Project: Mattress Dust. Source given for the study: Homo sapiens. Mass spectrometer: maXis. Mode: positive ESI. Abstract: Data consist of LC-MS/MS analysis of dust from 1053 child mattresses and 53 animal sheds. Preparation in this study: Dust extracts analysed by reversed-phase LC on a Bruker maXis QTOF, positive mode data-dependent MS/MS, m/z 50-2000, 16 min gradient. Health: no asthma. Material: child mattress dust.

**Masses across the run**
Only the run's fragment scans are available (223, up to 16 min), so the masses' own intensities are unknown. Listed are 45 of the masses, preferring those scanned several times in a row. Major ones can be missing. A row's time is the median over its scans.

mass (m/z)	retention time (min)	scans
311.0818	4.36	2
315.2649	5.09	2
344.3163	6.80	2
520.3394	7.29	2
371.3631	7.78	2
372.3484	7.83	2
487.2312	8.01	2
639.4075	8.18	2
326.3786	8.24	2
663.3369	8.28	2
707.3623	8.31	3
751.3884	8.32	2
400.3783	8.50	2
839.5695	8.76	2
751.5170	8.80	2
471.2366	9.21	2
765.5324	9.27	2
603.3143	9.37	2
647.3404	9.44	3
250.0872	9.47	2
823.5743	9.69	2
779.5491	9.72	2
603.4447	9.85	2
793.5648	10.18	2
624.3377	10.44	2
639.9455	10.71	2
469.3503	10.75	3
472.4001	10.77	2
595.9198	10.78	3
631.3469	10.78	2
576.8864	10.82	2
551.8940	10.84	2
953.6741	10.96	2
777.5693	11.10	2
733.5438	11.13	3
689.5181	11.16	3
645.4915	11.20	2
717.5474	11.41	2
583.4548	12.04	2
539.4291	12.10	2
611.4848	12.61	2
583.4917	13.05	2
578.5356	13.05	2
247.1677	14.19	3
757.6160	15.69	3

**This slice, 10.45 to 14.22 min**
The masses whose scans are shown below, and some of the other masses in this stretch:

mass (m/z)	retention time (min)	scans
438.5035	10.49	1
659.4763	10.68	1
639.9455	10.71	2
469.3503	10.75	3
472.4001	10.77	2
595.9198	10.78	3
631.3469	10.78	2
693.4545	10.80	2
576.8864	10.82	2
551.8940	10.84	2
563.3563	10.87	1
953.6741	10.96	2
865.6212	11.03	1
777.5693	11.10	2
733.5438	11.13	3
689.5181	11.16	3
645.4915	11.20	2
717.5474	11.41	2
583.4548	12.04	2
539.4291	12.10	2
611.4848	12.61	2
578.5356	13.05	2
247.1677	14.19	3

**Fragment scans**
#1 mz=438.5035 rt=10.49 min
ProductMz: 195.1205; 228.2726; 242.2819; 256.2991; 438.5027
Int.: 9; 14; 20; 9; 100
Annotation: Ion formula C30H64N+; adduct and structure open. Estimated probability 0.92. Class: Organonitrogen compounds.
Fragment ions: m/z 242.2819 C16H36N+; m/z 256.2991 C17H38N+; m/z 438.5027 C30H64N+ precursor

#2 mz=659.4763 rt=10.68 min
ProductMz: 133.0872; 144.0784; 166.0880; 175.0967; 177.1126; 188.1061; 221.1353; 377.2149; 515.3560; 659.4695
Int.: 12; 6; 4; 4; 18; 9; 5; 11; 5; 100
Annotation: C34H68NaO10+; most likely C34H68O10 as [M+Na]+. No structure assigned. This ion alone may not settle the call. Estimated probability 0.72.
Fragment ions: m/z 175.0967 C8H15O4+; m/z 515.3560 C26H52NaO8+; m/z 659.4695 C34H68NaO10+ precursor

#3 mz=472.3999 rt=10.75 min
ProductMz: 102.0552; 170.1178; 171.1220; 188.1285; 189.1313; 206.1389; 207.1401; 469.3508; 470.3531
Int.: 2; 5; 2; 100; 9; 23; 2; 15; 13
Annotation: C27H54NO5+; most likely C27H53NO5 as [M+H]+. No structure assigned. Estimated probability 0.98.
Fragment ions: m/z 170.1178 C9H16NO2+; m/z 188.1285 C9H18NO3+; m/z 206.1389 C9H20NO4+
Possible structures for C27H53NO5 [M+H]+ (probability): 0.20 CCCCCCCCCCCCCCCCCC(=O)OCCCNC(=O)C(O)C(C)(C)CO (in silico); 0.80 not listed

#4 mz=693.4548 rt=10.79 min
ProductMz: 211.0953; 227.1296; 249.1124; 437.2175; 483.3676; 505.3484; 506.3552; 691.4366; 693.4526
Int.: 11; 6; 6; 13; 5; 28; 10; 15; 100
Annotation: Best ion formula, uncertain: C37H66NaO10+.
Fragment ions: m/z 227.1296 C12H19O4+; m/z 437.2175 C21H34NaO8+; m/z 693.4526 C37H66NaO10+ precursor

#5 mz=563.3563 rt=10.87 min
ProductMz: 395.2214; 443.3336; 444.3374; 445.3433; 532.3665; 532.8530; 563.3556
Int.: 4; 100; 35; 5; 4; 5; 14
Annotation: Best ion formula, uncertain: C30H52NaO8+. Estimated probability 0.63.
Possible structures for C30H52O8 [M+Na]+ (probability): 0.14 CCCCCCCCCCCCCOCCOCCOCCOCCOCCOC(=O)c1ccccc1O (in silico); 0.86 not listed

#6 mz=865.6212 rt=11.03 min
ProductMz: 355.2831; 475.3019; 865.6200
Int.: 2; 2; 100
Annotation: C44H90NaO14+; most likely C44H90O14 as [M+Na]+. No structure assigned. This ion alone may not settle the call. Estimated probability 0.78.

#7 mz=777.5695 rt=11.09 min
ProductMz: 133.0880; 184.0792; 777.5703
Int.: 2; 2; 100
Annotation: Ion formula C40H82NaO12+; adduct and structure open. This ion alone may not settle the call.

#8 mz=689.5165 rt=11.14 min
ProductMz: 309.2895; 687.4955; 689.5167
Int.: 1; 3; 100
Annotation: Ion formula C36H74NaO10+; adduct and structure open. This ion alone may not settle the call.

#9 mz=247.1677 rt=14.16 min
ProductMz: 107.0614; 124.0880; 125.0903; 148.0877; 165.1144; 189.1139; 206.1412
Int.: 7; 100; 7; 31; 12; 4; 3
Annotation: Best ion formula, uncertain: C12H19N6+. Estimated probability 0.74.
Fragment ions: m/z 107.0614 C6H7N2+; m/z 124.0880 C6H10N3+; m/z 148.0877 C8H10N3+; m/z 165.1144 C8H13N4+

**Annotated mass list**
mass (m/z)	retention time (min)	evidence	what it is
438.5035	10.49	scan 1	C30H64N+
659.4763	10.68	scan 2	probably C34H68O10 [M+Na]+
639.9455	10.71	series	probably an ethoxylated polymer, in a series 44.026 Da apart in neutral mass
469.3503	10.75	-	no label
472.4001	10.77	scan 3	probably C27H53NO5 [M+H]+
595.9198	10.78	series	probably an ethoxylated polymer, in a series 44.026 Da apart in neutral mass
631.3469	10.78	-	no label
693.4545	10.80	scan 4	tentatively C37H66NaO10+
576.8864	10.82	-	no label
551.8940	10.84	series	probably an ethoxylated polymer, in a series 44.026 Da apart in neutral mass
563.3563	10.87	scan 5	tentatively C30H52NaO8+
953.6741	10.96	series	probably an ethoxylated polymer, in a series 44.026 Da apart in neutral mass
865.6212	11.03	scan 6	probably C44H90O14 [M+Na]+, in a PEG-type series, so probably a contaminant
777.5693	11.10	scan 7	probably C40H82NaO12+, in a PEG-type series, so probably a contaminant
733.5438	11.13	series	probably an ethoxylated polymer, in a series 44.026 Da apart in neutral mass
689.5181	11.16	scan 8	probably C36H74NaO10+, in a PEG-type series, so probably a contaminant
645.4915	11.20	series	probably an ethoxylated polymer, in a series 44.026 Da apart in neutral mass
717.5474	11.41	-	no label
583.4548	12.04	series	probably an ethoxylated polymer, in a series 44.026 Da apart in neutral mass
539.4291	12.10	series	probably an ethoxylated polymer, in a series 44.026 Da apart in neutral mass
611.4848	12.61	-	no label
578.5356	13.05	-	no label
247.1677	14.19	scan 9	tentatively C12H19N6+